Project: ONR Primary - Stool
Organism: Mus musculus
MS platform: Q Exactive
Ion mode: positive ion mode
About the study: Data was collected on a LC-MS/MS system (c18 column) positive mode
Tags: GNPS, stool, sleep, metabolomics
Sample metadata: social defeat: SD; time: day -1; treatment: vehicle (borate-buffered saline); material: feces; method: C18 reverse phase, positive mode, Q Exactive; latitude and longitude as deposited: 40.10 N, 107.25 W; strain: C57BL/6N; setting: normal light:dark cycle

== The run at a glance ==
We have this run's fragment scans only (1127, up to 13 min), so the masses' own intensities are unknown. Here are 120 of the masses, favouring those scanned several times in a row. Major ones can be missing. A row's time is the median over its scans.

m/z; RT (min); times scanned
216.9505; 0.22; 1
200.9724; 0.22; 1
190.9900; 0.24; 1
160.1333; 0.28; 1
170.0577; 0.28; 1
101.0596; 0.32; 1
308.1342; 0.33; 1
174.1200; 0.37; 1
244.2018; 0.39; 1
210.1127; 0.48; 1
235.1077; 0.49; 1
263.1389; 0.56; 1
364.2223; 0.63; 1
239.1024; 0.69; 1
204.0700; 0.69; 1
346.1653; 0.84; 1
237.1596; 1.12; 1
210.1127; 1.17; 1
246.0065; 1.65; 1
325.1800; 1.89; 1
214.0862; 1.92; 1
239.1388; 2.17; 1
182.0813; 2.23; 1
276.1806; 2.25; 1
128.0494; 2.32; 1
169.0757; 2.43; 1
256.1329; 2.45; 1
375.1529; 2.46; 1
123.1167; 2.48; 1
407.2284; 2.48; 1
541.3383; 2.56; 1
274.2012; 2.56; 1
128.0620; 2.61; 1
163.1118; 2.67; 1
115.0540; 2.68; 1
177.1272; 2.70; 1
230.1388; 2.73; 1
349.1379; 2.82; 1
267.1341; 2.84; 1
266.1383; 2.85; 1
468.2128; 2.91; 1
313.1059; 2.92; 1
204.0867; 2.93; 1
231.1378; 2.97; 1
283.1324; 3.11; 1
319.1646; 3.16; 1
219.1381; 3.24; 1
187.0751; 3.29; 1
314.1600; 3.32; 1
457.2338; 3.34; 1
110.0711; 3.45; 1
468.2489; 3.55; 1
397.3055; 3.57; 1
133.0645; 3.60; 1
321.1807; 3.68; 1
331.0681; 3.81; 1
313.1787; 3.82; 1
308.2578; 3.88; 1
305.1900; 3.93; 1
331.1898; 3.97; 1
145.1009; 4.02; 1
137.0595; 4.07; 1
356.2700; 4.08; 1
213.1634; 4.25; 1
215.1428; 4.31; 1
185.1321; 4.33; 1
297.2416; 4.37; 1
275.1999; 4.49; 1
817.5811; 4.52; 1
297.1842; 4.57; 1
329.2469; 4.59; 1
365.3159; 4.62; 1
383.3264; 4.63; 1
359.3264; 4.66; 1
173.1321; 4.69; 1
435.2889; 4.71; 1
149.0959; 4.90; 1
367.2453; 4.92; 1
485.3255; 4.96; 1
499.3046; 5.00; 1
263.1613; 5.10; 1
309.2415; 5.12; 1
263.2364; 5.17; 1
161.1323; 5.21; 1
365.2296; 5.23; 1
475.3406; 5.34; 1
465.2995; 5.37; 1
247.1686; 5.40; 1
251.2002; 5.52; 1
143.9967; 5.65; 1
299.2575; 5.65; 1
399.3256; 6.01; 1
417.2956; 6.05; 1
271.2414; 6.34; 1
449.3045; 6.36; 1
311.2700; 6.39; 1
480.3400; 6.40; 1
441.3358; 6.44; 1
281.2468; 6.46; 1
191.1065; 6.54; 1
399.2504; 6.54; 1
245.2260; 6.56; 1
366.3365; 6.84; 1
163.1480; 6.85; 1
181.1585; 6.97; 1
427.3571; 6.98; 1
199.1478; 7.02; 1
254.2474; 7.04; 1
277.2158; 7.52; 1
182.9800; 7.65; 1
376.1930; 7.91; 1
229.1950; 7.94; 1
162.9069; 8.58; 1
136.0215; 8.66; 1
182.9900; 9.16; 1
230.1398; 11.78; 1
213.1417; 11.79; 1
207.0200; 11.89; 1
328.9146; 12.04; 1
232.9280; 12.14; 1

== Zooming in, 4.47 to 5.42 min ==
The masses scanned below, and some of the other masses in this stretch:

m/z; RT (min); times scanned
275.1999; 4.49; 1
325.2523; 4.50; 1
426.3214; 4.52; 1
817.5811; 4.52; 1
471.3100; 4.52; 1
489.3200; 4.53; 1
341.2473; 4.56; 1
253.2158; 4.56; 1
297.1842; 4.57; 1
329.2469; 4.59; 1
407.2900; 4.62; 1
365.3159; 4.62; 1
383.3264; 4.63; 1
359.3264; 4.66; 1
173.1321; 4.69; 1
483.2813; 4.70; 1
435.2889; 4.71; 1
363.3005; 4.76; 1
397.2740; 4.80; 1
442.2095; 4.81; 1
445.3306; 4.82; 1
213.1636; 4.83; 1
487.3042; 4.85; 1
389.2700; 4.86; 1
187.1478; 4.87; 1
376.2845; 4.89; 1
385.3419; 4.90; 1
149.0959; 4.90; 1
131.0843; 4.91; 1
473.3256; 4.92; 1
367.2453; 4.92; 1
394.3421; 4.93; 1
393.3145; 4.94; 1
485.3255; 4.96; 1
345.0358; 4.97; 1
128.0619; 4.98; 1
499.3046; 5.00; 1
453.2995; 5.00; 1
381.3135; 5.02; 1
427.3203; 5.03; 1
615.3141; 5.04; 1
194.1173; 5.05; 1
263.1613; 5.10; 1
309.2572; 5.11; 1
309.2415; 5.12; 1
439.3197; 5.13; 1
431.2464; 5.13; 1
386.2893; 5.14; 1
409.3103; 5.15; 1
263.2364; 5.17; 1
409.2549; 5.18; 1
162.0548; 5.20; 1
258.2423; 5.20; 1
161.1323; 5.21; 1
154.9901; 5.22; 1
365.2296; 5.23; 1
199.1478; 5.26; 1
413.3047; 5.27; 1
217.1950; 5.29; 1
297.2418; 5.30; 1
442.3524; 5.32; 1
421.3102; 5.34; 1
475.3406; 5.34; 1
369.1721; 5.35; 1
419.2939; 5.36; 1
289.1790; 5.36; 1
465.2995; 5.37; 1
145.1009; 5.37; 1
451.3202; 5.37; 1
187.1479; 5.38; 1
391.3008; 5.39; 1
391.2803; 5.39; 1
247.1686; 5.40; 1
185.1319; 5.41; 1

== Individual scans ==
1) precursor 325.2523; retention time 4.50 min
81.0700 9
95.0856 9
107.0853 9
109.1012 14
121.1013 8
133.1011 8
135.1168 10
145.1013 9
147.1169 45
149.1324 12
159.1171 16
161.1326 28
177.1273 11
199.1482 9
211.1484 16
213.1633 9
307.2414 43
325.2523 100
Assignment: Precursor loses H2O to 307.2414. By mass alone: 161.1326 C12H17+, 159.1171 C12H15+, 149.1324 C11H17+, 147.1169 C11H15+, 145.1013 C11H13+, 135.1168 C10H15+, 133.1011 C10H13+, 121.1013 C9H13+, 109.1012 C8H13+, 107.0853 C8H11+, 95.0856 C7H11+, 81.0700 C6H9+.

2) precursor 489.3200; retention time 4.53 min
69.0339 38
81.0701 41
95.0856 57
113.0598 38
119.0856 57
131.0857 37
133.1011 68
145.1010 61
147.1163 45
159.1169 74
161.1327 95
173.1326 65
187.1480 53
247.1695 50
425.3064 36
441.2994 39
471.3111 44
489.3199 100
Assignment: [M+H]+ of C29H44O6; a weak lead is CC1(C)CCC2(C(=O)O)CCC3=C(CCC4C3(C)CCC3C4(C)CC(O)C(O)C3(C)C(=O)O)C2C1 or something close to it.
Possible structures for C29H44O6 [M+H]+ (probability): 0.37 CC1(C)CCC2(C(=O)O)CCC3=C(CCC4C3(C)CCC3C4(C)CC(O)C(O)C3(C)C(=O)O)C2C1; 0.63 none of these
Fragment ions: 69.0339: C4H5O+; 81.0701: C6H9+; 95.0856: C7H11+; 113.0598: C6H9O2+; 119.0856: C9H11+; 131.0857: C10H11+; 133.1011: C10H13+; 145.1010: C11H13+; 147.1163: C11H15+; 159.1169: C12H15+; 161.1327: C12H17+; 173.1326: C13H17+; 187.1480: C14H19+; 247.1695: C16H23O2+; 425.3064: C28H41O3+; 441.2994: C28H41O4+; 471.3111: C29H43O5+; 489.3199: C29H45O6+ (precursor)

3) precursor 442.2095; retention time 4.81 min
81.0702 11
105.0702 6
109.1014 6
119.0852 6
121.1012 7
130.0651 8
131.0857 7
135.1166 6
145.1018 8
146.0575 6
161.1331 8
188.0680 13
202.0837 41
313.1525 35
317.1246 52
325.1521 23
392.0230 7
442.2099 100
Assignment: Likely formula C25H29N3O3 ([M+Na]+, ion C25H29N3NaO3+).
Fragment ions: 81.0702: C6H9+; 105.0702: C8H9+; 109.1014: C8H13+; 119.0852: C9H11+; 121.1012: C9H13+; 130.0651: C9H8N+; 131.0857: C10H11+; 135.1166: C10H15+; 145.1018: C11H13+; 146.0575: C7H9NNaO+; 161.1331: C12H17+; 188.0680: C9H11NNaO2+; 202.0837: C10H13NNaO2+; 313.1525: C16H22N2NaO3+; 325.1521: C17H22N2NaO3+; 442.2099: C25H29N3NaO3+ (precursor)

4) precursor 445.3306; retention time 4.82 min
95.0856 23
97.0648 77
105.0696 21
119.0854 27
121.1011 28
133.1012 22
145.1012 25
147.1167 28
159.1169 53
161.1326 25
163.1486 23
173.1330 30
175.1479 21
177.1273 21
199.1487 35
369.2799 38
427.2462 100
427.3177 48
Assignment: Likely formula C28H44O4 ([M+H]+, ion C28H45O4+).
Fragment ions: 95.0856: C7H11+; 97.0648: C6H9O+; 105.0696: C8H9+; 119.0854: C9H11+; 121.1011: C9H13+; 133.1012: C10H13+; 145.1012: C11H13+; 147.1167: C11H15+; 159.1169: C12H15+; 161.1326: C12H17+; 163.1486: C12H19+; 173.1330: C13H17+; 175.1479: C13H19+; 177.1273: C12H17O+; 199.1487: C15H19+; 369.2799: C25H37O2+

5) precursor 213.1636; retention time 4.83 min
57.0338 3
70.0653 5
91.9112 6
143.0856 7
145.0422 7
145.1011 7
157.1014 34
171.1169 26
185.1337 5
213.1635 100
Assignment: Precursor loses C2H4 to 185.1337, C3H6 to 171.1169, C4H8 to 157.1014, C5H8 to 145.1011. By mass alone: 171.1169 C13H15+, 157.1014 C12H13+, 145.1011 C11H13+, 143.0856 C11H11+.

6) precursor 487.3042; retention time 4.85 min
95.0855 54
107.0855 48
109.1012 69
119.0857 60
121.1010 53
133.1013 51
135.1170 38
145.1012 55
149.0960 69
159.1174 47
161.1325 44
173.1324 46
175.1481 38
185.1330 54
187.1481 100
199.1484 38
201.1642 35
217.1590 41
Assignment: The ion is C29H43O6+. This scan alone may not settle the call.
Fragment ions: 95.0855: C7H11+; 107.0855: C8H11+; 109.1012: C8H13+; 119.0857: C9H11+; 121.1010: C9H13+; 133.1013: C10H13+; 135.1170: C10H15+; 145.1012: C11H13+; 149.0960: C10H13O+; 159.1174: C12H15+; 161.1325: C12H17+; 173.1324: C13H17+; 175.1481: C13H19+; 185.1330: C14H17+; 187.1481: C14H19+; 199.1484: C15H19+; 201.1642: C15H21+; 217.1590: C15H21O+

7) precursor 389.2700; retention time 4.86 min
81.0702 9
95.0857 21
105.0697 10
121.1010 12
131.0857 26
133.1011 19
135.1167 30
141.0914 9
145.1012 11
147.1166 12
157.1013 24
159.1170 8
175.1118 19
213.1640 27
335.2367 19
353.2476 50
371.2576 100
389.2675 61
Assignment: By mass alone: 159.1170 C12H15+, 157.1013 C12H13+, 147.1166 C11H15+, 145.1012 C11H13+, 141.0914 C8H13O2+, 135.1167 C10H15+, 133.1011 C10H13+, 131.0857 C10H11+, 121.1010 C9H13+, 105.0697 C8H9+, 95.0857 C7H11+, 81.0702 C6H9+.

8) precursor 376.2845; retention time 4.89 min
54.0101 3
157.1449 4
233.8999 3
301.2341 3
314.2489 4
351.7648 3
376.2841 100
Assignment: Likely formula C23H37NO3 ([M+H]+, ion C23H38NO3+).

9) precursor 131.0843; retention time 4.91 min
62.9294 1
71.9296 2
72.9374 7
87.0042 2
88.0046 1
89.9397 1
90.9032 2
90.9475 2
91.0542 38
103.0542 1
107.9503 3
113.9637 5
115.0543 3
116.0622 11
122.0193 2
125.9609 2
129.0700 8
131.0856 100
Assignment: By mass alone: 129.0700 C10H9+, 115.0543 C9H7+, 91.0542 C7H7+.

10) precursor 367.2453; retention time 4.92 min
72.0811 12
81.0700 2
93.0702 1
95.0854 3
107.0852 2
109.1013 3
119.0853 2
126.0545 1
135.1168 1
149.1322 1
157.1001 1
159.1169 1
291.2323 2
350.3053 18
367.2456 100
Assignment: Tentative composition C19H36NaO5+. This scan alone may not settle the call.

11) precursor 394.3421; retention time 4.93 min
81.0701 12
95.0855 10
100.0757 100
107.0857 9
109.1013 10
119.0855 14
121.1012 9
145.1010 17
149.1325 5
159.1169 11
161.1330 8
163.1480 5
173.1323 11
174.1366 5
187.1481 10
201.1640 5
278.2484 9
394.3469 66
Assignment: Tentative formulas, best first: C23H44N3O2+ 0.61. If right, neutral C23H43N3O2, [M+H]+. Under C23H44N3O2+: assigned product ions: 278.2484 C18H32NO+, 201.1640 C15H21+, 187.1481 C14H19+, 173.1323 C13H17+, 163.1480 C12H19+, 161.1330 C12H17+, 159.1169 C12H15+, 149.1325 C11H17+, 145.1010 C11H13+, 121.1012 C9H13+, 119.0855 C9H11+, 109.1013 C8H13+, 107.0857 C8H11+, 100.0757 C5H10NO+, 95.0855 C7H11+, 81.0701 C6H9+.

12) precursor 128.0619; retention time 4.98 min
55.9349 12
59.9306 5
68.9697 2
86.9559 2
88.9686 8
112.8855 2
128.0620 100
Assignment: Reads as inorganic or metal-containing ion. This scan alone may not settle the call.

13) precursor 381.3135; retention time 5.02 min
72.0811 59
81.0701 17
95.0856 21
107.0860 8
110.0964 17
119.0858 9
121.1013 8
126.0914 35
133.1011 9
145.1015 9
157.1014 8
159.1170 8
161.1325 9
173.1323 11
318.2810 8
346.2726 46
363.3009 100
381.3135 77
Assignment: By mass alone: 173.1323 C13H17+, 161.1325 C12H17+, 159.1170 C12H15+, 157.1014 C12H13+, 145.1015 C11H13+, 133.1011 C10H13+, 126.0914 C7H12NO+, 121.1013 C9H13+, 119.0858 C9H11+, 110.0964 C7H12N+, 107.0860 C8H11+, 95.0856 C7H11+, 81.0701 C6H9+, 72.0811 C4H10N+.

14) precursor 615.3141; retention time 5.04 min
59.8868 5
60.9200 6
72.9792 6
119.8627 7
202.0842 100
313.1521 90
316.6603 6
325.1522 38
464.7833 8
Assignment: Likely Urobilinogen, CCC1=C(C)C(Cc2[nH]c(Cc3[nH]c(CC4NC(=O)C(C)=C4CC)c(C)c3CCC(=O)O)c(CCC(=O)O)c2C)NC1=O (C33H44N4O6, [M+Na]+). Likely class: Tetrapyrroles and derivatives.
Possible structures for C33H44N4O6 [M+Na]+ (probability): 0.72 Urobilinogen, CCC1=C(C)C(Cc2[nH]c(Cc3[nH]c(CC4NC(=O)C(C)=C4CC)c(C)c3CCC(=O)O)c(CCC(=O)O)c2C)NC1=O; 0.08 CCC1=C(C)C(Cc2[nH]c(Cc3[nH]c(CC4NC(=O)C(CC)=C4C)c(C)c3CCC(=O)O)c(CCC(=O)O)c2C)NC1=O; 0.20 none of these
Fragment ions: 202.0842: C10H13NNaO2+; 313.1521: C16H22N2NaO3+; 325.1522: C17H22N2NaO3+

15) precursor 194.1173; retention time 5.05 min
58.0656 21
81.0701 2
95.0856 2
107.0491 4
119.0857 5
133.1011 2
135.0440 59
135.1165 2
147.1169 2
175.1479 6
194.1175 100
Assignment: Tentatively (4-carboxyphenyl)methyl-trimethylazanium, C[N+](C)(C)Cc1ccc(C(=O)O)cc1 (C11H16NO2, [M]+).
Possible structures for C11H16NO2 [M]+ (probability): 0.56 (4-carboxyphenyl)methyl-trimethylazanium, C[N+](C)(C)Cc1ccc(C(=O)O)cc1; 0.06 (3-carboxyphenyl)methyl-trimethylazanium, C[N+](C)(C)Cc1cccc(C(=O)O)c1; 0.38 none of these
Fragment ions: 58.0656: C3H8N+; 107.0491: C7H7O+; 119.0857: C9H11+; 135.0440: C8H7O2+; 194.1175: C11H16NO2+ (precursor)

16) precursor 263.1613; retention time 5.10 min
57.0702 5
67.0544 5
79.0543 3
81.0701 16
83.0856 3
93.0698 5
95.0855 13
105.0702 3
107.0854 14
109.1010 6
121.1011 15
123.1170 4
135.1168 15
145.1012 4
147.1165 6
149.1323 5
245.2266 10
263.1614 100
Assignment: Tentative composition C14H24NaO3+. This scan alone may not settle the call.
Fragment ions: 57.0702: C4H9+; 67.0544: C5H7+; 79.0543: C6H7+; 81.0701: C6H9+; 83.0856: C6H11+; 93.0698: C7H9+; 95.0855: C7H11+; 105.0702: C8H9+; 107.0854: C8H11+; 109.1010: C8H13+; 121.1011: C9H13+; 123.1170: C9H15+; 135.1168: C10H15+; 145.1012: C11H13+; 147.1165: C11H15+; 149.1323: C11H17+; 263.1614: C14H24NaO3+ (precursor)

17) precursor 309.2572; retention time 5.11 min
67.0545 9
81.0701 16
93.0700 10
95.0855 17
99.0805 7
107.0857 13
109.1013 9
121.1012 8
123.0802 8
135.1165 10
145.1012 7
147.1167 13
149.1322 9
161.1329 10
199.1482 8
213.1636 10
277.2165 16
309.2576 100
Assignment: Tentative composition C23H33+. This scan alone may not settle the call.
Fragment ions: 67.0545: C5H7+; 81.0701: C6H9+; 93.0700: C7H9+; 95.0855: C7H11+; 107.0857: C8H11+; 109.1013: C8H13+; 121.1012: C9H13+; 135.1165: C10H15+; 145.1012: C11H13+; 147.1167: C11H15+; 149.1322: C11H17+; 161.1329: C12H17+; 199.1482: C15H19+; 213.1636: C16H21+; 309.2576: C23H33+ (precursor)

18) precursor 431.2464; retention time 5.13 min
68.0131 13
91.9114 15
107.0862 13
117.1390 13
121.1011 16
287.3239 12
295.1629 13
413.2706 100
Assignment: By mass alone: 121.1011 C9H13+, 117.1390 C6H17N2+, 68.0131 C3H2NO+.

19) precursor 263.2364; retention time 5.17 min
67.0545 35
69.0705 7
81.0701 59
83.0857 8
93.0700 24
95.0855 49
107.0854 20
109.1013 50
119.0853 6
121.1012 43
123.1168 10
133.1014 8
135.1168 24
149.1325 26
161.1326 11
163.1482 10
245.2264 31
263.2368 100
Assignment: The ion is C18H31O+. Likely class: Fatty Acyls.
Fragment ions: 67.0545: C5H7+; 69.0705: C5H9+; 81.0701: C6H9+; 83.0857: C6H11+; 93.0700: C7H9+; 95.0855: C7H11+; 107.0854: C8H11+; 109.1013: C8H13+; 119.0853: C9H11+; 121.1012: C9H13+; 123.1168: C9H15+; 133.1014: C10H13+; 135.1168: C10H15+; 149.1325: C11H17+; 161.1326: C12H17+; 163.1482: C12H19+; 245.2264: C18H29+; 263.2368: C18H31O+ (precursor)

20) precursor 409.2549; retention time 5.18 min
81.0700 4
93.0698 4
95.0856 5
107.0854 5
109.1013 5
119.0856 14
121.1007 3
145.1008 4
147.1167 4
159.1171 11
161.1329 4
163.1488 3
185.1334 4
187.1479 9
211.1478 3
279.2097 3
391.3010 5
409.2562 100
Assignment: By mass alone: 161.1329 C12H17+, 159.1171 C12H15+, 147.1167 C11H15+, 145.1008 C11H13+, 121.1007 C9H13+, 119.0856 C9H11+, 109.1013 C8H13+, 107.0854 C8H11+, 95.0856 C7H11+, 93.0698 C7H9+, 81.0700 C6H9+. Tentative formulas, best first: C21H36F3O4+ 0.17.

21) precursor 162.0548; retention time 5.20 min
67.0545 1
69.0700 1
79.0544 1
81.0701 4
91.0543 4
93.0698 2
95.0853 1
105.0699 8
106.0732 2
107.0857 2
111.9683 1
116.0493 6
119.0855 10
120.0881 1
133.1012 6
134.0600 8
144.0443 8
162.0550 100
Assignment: Likely formula C9H7NO2 ([M+H]+, ion C9H8NO2+).

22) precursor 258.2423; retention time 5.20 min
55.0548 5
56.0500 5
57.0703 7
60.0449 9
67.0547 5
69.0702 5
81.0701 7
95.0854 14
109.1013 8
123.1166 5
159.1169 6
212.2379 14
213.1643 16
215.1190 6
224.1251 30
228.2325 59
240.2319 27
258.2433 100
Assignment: Likely formula C15H31NO2 ([M+H]+, ion C15H32NO2+).
Fragment ions: 55.0548: C4H7+; 56.0500: C3H6N+; 57.0703: C4H9+; 60.0449: C2H6NO+; 67.0547: C5H7+; 69.0702: C5H9+; 81.0701: C6H9+; 95.0854: C7H11+; 109.1013: C8H13+; 123.1166: C9H15+; 212.2379: C14H30N+; 228.2325: C14H30NO+; 240.2319: C15H30NO+; 258.2433: C15H32NO2+ (precursor)

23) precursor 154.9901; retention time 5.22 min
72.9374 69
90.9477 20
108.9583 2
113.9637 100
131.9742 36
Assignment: Reads as inorganic or metal-containing ion.

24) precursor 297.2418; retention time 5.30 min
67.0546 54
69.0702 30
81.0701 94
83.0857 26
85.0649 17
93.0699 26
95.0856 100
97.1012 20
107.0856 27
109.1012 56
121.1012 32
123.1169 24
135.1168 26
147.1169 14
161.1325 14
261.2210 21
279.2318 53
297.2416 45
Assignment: A weak lead: FA 18:1;O2, C18H34O4, [M+H-H2O]+.
Fragment ions: 67.0546: C5H7+; 69.0702: C5H9+; 81.0701: C6H9+; 83.0857: C6H11+; 85.0649: C5H9O+; 93.0699: C7H9+; 95.0856: C7H11+; 97.1012: C7H13+; 107.0856: C8H11+; 109.1012: C8H13+; 121.1012: C9H13+; 123.1169: C9H15+; 135.1168: C10H15+; 147.1169: C11H15+; 161.1325: C12H17+; 261.2210: C18H29O+; 279.2318: C18H31O2+; 297.2416: C18H33O3+ (precursor)

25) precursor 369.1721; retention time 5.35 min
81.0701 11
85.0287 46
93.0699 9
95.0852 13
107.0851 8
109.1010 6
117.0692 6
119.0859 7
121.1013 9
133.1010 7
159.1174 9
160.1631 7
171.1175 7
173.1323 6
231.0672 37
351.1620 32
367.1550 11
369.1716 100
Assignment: Tentative composition C19H29O5S+. This scan alone may not settle the call.
Fragment ions: 81.0701: C6H9+; 85.0287: C4H5O2+; 93.0699: C7H9+; 95.0852: C7H11+; 107.0851: C8H11+; 109.1010: C8H13+; 117.0692: C9H9+; 119.0859: C9H11+; 121.1013: C9H13+; 133.1010: C10H13+; 159.1174: C12H15+; 171.1175: C13H15+; 173.1323: C13H17+; 351.1620: C19H27O4S+; 369.1716: C19H29O5S+ (precursor)

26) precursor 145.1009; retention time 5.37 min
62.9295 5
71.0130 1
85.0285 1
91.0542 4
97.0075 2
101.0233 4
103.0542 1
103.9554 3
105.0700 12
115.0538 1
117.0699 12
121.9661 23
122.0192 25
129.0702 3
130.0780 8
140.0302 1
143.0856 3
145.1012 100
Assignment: The ion is C11H13+. This scan alone may not settle the call.

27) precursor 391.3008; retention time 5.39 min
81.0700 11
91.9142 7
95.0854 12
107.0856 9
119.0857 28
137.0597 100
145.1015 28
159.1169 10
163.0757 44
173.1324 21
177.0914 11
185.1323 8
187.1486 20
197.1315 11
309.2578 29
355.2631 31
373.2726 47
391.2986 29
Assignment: Tentative composition C28H39O+. This scan alone may not settle the call. Some main peaks are unassigned, so the spectrum may be mixed.

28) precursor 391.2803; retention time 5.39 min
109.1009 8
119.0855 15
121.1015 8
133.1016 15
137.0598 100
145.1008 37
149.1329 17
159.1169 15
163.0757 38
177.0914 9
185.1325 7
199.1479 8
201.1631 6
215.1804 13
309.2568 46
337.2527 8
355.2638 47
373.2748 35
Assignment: By mass alone: 159.1169 C12H15+, 149.1329 C11H17+, 145.1008 C11H13+, 137.0598 C8H9O2+, 133.1016 C10H13+, 121.1015 C9H13+, 119.0855 C9H11+, 109.1009 C8H13+.

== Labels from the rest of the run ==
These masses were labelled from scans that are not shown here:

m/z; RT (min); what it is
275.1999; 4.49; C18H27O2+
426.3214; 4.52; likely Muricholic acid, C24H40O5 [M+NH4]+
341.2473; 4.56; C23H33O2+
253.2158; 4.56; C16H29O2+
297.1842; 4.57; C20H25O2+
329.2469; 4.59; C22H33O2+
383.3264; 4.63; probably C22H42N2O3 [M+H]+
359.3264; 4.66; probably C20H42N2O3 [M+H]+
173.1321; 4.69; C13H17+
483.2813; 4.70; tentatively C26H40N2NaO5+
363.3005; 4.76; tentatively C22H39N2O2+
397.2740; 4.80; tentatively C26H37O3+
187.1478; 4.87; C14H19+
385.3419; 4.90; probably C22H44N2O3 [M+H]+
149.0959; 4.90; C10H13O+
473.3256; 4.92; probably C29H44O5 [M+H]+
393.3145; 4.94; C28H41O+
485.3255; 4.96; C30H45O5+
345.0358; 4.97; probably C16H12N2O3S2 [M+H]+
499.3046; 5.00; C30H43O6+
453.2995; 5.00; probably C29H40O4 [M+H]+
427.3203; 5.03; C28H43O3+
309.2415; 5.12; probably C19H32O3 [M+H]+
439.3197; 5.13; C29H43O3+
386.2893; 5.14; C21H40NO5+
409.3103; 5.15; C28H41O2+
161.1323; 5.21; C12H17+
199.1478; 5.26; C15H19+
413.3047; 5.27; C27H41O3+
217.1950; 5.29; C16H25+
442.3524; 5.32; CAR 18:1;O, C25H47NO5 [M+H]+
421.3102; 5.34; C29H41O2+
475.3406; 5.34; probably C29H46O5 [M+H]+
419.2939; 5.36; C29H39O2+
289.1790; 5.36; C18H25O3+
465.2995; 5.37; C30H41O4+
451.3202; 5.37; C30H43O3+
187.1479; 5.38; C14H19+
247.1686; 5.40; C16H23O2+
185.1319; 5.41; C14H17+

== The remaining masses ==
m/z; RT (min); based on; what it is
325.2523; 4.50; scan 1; unlabelled
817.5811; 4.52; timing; probably [2M+H]+ of the molecule that gives 426.3214 (likely Muricholic acid)
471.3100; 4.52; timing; probably [M+H-H2O]+ of the molecule that gives 489.3200 (C29H44O6)
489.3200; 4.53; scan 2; tentatively CC1(C)CCC2(C(=O)O)CCC3=C(CCC4C3(C)CCC3C4(C)CC(O)C(O)C3(C)C(=O)O)C2C1 or an isomer, C29H44O6 [M+H]+
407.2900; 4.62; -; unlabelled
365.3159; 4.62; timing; probably [M+H-H2O]+ of the molecule that gives 383.3264 (C22H42N2O3)
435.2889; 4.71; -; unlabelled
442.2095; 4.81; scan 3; probably C25H29N3O3 [M+Na]+
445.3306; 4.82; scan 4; probably C28H44O4 [M+H]+
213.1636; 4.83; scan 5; unlabelled
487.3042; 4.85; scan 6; probably C29H43O6+
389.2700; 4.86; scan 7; unlabelled
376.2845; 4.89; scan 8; probably C23H37NO3 [M+H]+
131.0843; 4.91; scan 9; unlabelled
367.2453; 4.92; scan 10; tentatively C19H36NaO5+
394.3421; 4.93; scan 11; unlabelled
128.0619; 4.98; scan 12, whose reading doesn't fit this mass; unlabelled
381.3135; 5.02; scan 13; unlabelled
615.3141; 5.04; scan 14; likely Urobilinogen, C33H44N4O6 [M+Na]+
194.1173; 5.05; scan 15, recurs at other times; tentatively (4-carboxyphenyl)methyl-trimethylazanium, C11H16NO2 [M]+, usually a lab contaminant (perhaps background, or a peak's tail)
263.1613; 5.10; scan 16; tentatively C14H24NaO3+
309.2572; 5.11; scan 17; tentatively C23H33+
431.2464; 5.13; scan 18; unlabelled
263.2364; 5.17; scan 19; C18H31O+
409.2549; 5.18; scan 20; unlabelled
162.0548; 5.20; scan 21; probably C9H7NO2 [M+H]+
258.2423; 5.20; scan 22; probably C15H31NO2 [M+H]+
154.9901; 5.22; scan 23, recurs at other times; probably an inorganic or metal-containing ion (perhaps background, or a peak's tail)
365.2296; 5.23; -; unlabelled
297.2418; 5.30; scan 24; tentatively FA 18:1;O2, C18H34O4 [M+H-H2O]+
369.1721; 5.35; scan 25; tentatively C19H29O5S+
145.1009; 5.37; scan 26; probably C11H13+
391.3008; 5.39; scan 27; tentatively C28H39O+ (the spectrum may be mixed)
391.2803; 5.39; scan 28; unlabelled

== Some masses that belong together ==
- At 4.52 min, 2 masses probably come from one molecule, likely Muricholic acid (C24H40O5): 426.3214 [M+NH4]+ and 817.5811 [2M+H]+.
- At 4.53 min, 2 masses probably come from one molecule, tentatively CC1(C)CCC2(C(=O)O)CCC3=C(CCC4C3(C)CCC3C4(C)CC(O)C(O)C3(C)C(=O)O)C2C1 or an isomer (C29H44O6): 489.3200 [M+H]+ and 471.3100 [M+H-H2O]+.
- At 4.63 min, 2 masses probably come from one molecule, C22H42N2O3: 383.3264 [M+H]+ and 365.3159 [M+H-H2O]+.